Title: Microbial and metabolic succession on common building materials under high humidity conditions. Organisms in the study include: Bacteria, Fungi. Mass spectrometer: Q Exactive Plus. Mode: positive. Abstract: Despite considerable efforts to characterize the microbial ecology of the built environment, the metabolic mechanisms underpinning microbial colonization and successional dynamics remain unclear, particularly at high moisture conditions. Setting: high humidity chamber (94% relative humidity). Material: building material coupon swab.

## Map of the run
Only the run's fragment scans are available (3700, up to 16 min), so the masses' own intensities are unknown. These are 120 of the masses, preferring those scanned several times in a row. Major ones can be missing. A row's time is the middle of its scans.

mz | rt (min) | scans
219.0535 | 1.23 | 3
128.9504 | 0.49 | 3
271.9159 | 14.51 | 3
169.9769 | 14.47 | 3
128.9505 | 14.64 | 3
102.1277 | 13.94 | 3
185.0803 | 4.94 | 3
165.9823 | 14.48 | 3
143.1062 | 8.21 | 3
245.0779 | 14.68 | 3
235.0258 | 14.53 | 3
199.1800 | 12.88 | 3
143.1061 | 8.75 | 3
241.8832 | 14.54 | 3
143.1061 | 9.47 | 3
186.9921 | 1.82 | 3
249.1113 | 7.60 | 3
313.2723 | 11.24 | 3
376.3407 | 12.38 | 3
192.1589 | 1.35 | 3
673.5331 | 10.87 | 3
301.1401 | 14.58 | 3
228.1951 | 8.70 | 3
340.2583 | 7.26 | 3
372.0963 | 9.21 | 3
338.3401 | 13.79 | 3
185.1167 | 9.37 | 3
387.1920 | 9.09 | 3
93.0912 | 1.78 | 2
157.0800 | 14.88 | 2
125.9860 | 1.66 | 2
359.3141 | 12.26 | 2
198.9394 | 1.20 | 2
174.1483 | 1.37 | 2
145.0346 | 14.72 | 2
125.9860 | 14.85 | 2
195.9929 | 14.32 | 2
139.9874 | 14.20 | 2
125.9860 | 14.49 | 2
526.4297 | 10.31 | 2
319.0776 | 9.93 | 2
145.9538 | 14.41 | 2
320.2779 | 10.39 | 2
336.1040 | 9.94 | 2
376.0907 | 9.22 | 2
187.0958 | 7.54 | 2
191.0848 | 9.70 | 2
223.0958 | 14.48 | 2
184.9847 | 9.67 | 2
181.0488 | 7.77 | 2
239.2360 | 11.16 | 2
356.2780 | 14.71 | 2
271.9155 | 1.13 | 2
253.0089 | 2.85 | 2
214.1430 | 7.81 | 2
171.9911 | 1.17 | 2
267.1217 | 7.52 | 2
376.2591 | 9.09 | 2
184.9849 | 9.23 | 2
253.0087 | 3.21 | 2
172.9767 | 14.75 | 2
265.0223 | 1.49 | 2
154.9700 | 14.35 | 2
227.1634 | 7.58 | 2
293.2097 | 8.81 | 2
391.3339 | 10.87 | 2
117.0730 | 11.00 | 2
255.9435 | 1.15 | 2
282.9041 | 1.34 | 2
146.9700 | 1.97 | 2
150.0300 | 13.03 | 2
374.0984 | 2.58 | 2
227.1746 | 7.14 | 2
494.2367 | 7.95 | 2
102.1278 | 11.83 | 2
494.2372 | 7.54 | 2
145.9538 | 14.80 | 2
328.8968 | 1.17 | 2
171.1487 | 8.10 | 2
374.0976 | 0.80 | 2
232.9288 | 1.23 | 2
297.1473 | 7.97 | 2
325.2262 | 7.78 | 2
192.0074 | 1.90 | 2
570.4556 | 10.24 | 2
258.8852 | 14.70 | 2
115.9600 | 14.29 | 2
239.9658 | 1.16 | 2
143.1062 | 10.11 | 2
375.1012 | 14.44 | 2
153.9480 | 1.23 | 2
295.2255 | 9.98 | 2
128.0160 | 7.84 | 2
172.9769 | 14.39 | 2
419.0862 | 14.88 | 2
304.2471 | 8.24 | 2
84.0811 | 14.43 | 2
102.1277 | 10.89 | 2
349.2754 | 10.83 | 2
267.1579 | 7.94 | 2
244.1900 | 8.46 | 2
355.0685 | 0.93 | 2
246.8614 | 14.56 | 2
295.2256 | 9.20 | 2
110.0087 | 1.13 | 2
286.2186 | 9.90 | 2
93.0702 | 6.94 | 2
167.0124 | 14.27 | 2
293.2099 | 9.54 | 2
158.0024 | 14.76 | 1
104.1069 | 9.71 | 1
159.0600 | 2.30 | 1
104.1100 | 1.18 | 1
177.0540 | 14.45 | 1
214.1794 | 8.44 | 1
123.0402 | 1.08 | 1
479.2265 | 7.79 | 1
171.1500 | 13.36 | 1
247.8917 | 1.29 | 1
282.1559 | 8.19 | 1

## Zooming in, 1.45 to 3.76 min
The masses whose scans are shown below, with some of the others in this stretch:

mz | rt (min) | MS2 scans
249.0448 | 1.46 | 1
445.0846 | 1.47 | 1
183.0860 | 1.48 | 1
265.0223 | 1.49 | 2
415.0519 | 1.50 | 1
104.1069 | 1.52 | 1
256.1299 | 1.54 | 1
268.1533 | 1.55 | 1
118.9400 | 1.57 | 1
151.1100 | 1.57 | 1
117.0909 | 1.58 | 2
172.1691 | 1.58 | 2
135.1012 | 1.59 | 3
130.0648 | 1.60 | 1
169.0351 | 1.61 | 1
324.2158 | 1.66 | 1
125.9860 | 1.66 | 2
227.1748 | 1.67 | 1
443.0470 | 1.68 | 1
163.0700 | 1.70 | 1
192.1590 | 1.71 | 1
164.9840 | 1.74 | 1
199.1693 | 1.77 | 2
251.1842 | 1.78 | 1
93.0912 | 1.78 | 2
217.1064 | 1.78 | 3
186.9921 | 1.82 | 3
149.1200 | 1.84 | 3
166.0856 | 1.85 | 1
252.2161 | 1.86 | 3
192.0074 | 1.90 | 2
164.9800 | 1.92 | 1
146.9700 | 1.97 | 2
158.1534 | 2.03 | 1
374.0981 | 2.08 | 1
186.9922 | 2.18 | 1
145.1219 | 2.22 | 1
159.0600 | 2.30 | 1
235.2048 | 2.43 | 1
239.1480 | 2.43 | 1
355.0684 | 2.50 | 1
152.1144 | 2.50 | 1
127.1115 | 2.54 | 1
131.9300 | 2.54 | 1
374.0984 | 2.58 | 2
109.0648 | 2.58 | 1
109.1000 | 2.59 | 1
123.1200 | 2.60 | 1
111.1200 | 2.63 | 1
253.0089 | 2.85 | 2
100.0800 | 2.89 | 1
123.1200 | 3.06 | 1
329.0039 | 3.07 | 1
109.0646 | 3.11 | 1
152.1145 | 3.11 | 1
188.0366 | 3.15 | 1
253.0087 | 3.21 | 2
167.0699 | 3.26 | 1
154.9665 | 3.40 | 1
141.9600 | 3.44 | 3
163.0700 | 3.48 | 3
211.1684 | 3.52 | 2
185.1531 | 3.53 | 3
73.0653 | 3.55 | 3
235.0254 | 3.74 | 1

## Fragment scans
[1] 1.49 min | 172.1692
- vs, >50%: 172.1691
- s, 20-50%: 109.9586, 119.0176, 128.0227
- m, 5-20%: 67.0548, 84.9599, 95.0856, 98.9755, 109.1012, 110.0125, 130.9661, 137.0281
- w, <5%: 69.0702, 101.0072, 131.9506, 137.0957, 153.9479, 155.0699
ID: Composition C10H22NO+; not identified further. Some main peaks are unassigned, so the spectrum may be mixed.

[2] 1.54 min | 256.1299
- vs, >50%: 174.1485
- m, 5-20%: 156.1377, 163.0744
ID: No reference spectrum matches. Ranked ion formulas (unconfirmed): C9H23NO5P+ 0.16; C11H23KNO3+ 0.08.

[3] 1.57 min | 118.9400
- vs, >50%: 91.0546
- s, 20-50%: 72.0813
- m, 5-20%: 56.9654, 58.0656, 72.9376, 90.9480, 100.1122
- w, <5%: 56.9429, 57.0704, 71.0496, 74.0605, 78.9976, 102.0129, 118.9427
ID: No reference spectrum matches. No formula scored well.

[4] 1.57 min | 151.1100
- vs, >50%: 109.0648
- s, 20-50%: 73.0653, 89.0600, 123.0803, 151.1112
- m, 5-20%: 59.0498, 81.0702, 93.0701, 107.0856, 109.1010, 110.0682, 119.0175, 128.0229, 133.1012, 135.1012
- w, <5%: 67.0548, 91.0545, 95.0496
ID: Likely formula C10H14O ([M+H]+, ion C10H15O+). (p = 0.79).
Ranked candidates for C10H14O [M+H]+:
2-Methyl-5-(prop-1-en-2-yl)cyclohex-3-enone, C=C(C)C1C=CC(C)C(=O)C1 0.43
1s-(-)-Verbenone, CC1=CC(=O)C2CC1C2(C)C 0.09
Carvone, C=C(C)C1CC=C(C)C(=O)C1 0.04
something else 0.44
Peak formulas, by exact mass:
59.0498: C3H7O+
67.0548: C5H7+
73.0653: C4H9O+
81.0702: C6H9+
91.0545: C7H7+
93.0701: C7H9+
95.0496: C6H7O+
107.0856: C8H11+
109.0648: C7H9O+
109.1010: C8H13+
123.0803: C8H11O+
133.1012: C10H13+
151.1112: C10H15O+ precursor

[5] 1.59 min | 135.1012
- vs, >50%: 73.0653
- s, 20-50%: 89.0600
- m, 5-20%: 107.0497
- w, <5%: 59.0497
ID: Likely 2-(2-Ethoxyethoxy)ethanol, CCOCCOCCO (C6H14O3, [M+H]+). (p = 0.80). Class: Organooxygen compounds.
Ranked candidates for C6H14O3 [M+H]+:
2-(2-Ethoxyethoxy)ethanol, CCOCCOCCO 0.80
something else 0.20
Peak formulas, by exact mass:
73.0653: C4H9O+ (piece *CCOCC)
89.0600: C4H9O2+

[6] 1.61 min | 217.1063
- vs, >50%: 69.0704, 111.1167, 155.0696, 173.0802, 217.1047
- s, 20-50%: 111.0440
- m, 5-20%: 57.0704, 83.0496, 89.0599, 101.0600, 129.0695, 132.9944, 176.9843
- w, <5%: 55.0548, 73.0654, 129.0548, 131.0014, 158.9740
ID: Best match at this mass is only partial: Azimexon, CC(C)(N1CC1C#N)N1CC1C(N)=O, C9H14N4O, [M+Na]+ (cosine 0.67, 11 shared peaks). Ranked ion formulas (unconfirmed): C10H17O5+ 0.89. Top candidate: [M+H]+ of C10H16O5. Under C10H17O5+: peaks explained: 173.0802 C8H13O4+, 155.0696 C8H11O3+, 129.0548 C6H9O3+, 111.1167 C8H15+, 111.0440 C6H7O2+, 101.0600 C5H9O2+, 89.0599 C4H9O2+, 83.0496 C5H7O+, 69.0704 C5H9+, 57.0704 C4H9+, 55.0548 C4H7+.

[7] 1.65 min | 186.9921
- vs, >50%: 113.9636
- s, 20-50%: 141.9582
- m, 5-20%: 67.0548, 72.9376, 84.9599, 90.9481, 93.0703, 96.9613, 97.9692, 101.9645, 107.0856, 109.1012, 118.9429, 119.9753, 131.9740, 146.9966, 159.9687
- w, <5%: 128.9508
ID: Likely inorganic or metal-containing ion. (p = 0.80)

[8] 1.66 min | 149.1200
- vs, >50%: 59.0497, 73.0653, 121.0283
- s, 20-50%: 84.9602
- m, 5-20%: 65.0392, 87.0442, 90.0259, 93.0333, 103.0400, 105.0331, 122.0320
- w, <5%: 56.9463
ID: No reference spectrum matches. No formula scored well.

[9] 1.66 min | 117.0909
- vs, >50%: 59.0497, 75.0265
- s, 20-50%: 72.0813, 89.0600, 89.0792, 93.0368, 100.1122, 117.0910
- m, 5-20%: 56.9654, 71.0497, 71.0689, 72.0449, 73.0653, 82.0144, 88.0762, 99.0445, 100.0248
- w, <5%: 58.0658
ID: Composition C6H13O2+; not identified further. Some main peaks are unassigned, so the spectrum may be mixed.

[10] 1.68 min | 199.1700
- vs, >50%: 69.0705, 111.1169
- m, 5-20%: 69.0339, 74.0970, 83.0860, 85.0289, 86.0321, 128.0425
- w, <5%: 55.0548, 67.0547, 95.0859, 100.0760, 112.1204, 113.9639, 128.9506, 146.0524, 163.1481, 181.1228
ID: Likely formula C12H22O2 ([M+H]+, ion C12H23O2+). (p = 0.88).
Peak formulas, by exact mass:
55.0548: C4H7+
69.0339: C4H5O+
69.0705: C5H9+
83.0860: C6H11+
85.0289: C4H5O2+
111.1169: C8H15+
163.1481: C12H19+

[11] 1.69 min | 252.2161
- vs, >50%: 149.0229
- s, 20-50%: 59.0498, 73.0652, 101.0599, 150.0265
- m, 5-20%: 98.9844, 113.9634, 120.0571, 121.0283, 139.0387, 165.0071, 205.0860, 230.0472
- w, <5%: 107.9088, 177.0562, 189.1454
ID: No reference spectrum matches. No formula scored well.

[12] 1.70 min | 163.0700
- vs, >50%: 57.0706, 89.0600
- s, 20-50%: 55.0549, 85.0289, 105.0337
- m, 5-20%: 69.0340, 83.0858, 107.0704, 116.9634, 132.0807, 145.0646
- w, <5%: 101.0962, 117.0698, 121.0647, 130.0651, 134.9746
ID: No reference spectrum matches. No formula scored well. Small ions: 107.0704 C4H11O3+, 89.0600 C4H9O2+, 85.0289 C4H5O2+. Possible markers: 89.0600 (polyethylene glycol unit).

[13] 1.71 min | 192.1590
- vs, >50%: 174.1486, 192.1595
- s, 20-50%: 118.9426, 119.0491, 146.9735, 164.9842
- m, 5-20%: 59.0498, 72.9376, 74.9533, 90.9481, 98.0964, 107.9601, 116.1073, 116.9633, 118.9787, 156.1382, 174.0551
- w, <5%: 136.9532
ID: Likely formula C9H21NO3 ([M+H]+, ion C9H22NO3+).

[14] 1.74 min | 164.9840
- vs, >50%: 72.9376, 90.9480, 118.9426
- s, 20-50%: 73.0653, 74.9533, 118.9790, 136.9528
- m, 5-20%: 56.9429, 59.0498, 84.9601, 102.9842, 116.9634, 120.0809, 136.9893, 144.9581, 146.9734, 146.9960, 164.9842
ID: Likely inorganic or metal-containing ion. (p = 0.80)

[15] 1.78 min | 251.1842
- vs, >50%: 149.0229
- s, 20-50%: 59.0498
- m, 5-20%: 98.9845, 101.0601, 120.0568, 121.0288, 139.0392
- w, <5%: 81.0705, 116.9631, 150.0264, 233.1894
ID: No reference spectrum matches. No formula scored well. Small ions: 59.0498 C3H7O+.

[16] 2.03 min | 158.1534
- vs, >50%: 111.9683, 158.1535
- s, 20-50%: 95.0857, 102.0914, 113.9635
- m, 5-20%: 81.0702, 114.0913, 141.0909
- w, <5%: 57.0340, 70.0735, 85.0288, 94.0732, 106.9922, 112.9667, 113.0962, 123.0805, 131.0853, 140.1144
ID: Best ion formula, uncertain: C9H20NO+.

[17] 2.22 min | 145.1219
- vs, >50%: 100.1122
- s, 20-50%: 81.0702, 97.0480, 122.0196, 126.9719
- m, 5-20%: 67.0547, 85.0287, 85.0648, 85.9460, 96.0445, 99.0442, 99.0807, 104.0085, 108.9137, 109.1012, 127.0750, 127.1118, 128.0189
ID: Likely formula C8H16O2 ([M+H]+, ion C8H17O2+). Some main peaks are unassigned, so the spectrum may be mixed.

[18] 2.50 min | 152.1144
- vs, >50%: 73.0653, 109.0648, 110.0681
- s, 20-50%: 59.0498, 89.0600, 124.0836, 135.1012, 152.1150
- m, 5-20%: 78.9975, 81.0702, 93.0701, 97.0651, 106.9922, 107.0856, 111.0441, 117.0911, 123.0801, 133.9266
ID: Best ion formula, uncertain: C10H15O+. What was isolated is the M+1 isotope of that ion.

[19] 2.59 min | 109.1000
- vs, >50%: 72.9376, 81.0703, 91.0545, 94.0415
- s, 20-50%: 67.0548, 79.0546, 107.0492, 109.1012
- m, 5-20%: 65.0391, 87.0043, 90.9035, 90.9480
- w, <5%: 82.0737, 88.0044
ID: Best ion formula, uncertain: C8H13+.

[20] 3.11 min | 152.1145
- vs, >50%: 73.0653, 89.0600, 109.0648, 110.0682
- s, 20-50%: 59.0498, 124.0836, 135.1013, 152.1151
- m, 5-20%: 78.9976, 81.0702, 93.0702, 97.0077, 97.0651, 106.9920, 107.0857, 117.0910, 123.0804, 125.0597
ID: Best ion formula, uncertain: C10H15O+. What was isolated is the M+1 isotope of that ion.

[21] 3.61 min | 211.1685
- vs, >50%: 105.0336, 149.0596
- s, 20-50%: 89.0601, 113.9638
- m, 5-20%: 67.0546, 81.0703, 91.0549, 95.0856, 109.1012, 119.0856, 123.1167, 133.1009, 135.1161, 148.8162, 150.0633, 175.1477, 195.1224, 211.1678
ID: Likely formula C13H22O2 ([M+H]+, ion C13H23O2+).

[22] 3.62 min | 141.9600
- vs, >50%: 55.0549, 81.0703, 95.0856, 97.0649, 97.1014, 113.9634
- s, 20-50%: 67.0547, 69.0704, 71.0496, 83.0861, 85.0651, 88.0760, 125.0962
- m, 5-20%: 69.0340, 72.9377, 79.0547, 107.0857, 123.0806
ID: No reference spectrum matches. No formula scored well.

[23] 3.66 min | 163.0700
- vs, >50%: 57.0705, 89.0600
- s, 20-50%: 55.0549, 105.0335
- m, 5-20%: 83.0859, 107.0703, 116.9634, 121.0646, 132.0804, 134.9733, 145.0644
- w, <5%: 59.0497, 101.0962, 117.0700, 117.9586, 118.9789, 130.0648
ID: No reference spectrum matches. No formula scored well. Small ions: 107.0703 C4H11O3+, 89.0600 C4H9O2+. Possible markers: 89.0600 (polyethylene glycol unit).

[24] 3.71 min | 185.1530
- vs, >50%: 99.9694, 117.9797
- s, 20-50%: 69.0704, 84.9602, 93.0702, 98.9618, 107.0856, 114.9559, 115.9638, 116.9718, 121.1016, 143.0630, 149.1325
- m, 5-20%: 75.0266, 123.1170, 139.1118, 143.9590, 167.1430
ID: Likely formula C11H20O2 ([M+H]+, ion C11H21O2+). Some main peaks are unassigned, so the spectrum may be mixed.

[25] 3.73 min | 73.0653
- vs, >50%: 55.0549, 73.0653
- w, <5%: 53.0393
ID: Best ion formula, uncertain: C4H9O+. (p = 0.83).
Ranked candidates for C4H8O [M+H]+:
2-methylpropanal, CC(C)C=O 0.18
Butanone, CCC(C)=O 0.14
Butanal, CCCC=O 0.06
something else 0.62
Peak formulas, by exact mass:
55.0549: C4H7+
73.0653: C4H9O+ precursor

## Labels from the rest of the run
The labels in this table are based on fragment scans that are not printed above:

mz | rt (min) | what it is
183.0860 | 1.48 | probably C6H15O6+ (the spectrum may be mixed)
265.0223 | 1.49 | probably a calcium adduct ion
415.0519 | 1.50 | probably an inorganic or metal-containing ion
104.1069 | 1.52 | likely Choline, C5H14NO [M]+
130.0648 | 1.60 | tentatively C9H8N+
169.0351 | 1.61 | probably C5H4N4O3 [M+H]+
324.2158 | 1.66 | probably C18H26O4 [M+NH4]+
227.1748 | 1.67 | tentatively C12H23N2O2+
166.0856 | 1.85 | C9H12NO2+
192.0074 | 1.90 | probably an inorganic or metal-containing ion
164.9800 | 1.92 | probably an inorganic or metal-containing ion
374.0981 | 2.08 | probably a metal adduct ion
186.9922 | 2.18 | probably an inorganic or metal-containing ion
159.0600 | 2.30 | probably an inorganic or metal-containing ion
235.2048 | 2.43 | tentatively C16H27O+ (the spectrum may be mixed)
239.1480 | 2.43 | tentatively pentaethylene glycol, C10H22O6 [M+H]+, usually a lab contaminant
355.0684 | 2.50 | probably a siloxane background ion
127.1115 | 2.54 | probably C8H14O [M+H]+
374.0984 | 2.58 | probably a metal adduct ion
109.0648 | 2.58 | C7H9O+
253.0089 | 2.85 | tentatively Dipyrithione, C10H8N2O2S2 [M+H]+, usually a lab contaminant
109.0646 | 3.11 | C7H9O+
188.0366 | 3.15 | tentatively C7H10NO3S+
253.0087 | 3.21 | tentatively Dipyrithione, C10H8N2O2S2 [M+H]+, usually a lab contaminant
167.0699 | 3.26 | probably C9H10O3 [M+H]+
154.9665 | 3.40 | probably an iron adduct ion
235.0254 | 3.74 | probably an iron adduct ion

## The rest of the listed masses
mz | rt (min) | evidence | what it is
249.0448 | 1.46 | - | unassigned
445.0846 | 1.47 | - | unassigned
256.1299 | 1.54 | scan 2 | unassigned
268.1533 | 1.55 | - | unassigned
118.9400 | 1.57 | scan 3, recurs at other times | unassigned (perhaps background, or a peak's tail)
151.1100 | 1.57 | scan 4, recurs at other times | probably C10H14O [M+H]+ (perhaps background, or a peak's tail)
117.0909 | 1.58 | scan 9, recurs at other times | probably C6H13O2+ (the spectrum may be mixed) (perhaps background, or a peak's tail)
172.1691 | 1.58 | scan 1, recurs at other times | probably C10H22NO+ (the spectrum may be mixed) (perhaps background, or a peak's tail)
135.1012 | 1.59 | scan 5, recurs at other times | likely 2-(2-Ethoxyethoxy)ethanol, C6H14O3 [M+H]+, usually a lab contaminant (perhaps background, or a peak's tail)
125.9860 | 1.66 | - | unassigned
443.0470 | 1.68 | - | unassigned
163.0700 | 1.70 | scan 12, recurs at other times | unassigned (perhaps background, or a peak's tail)
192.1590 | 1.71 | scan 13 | probably C9H21NO3 [M+H]+
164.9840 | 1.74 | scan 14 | probably an inorganic or metal-containing ion
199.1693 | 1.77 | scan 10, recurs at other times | probably C12H22O2 [M+H]+ (perhaps background, or a peak's tail)
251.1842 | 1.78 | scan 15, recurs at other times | unassigned (perhaps background, or a peak's tail)
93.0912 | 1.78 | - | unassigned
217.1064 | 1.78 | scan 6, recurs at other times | unassigned (perhaps background, or a peak's tail)
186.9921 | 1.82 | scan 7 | probably an inorganic or metal-containing ion
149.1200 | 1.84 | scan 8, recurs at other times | unassigned (perhaps background, or a peak's tail)
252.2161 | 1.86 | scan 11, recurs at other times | unassigned (perhaps background, or a peak's tail)
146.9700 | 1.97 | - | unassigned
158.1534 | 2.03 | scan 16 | tentatively C9H20NO+
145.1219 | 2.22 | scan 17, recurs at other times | probably C8H16O2 [M+H]+ (the spectrum may be mixed) (perhaps background, or a peak's tail)
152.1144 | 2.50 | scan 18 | perhaps an isotope peak of C10H15O+
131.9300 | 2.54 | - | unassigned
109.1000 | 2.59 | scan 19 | tentatively C8H13+
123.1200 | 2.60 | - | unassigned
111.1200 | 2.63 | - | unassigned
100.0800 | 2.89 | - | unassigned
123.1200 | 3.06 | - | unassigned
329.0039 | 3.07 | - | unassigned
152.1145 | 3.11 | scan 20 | perhaps an isotope peak of C10H15O+
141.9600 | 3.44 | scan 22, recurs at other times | unassigned (perhaps background, or a peak's tail)
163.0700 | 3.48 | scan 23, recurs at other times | unassigned (perhaps background, or a peak's tail)
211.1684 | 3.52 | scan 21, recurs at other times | probably C13H22O2 [M+H]+ (perhaps background, or a peak's tail)
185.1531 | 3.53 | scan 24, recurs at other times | probably C11H20O2 [M+H]+ (the spectrum may be mixed) (perhaps background, or a peak's tail)
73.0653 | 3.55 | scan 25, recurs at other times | tentatively C4H9O+ (perhaps background, or a peak's tail)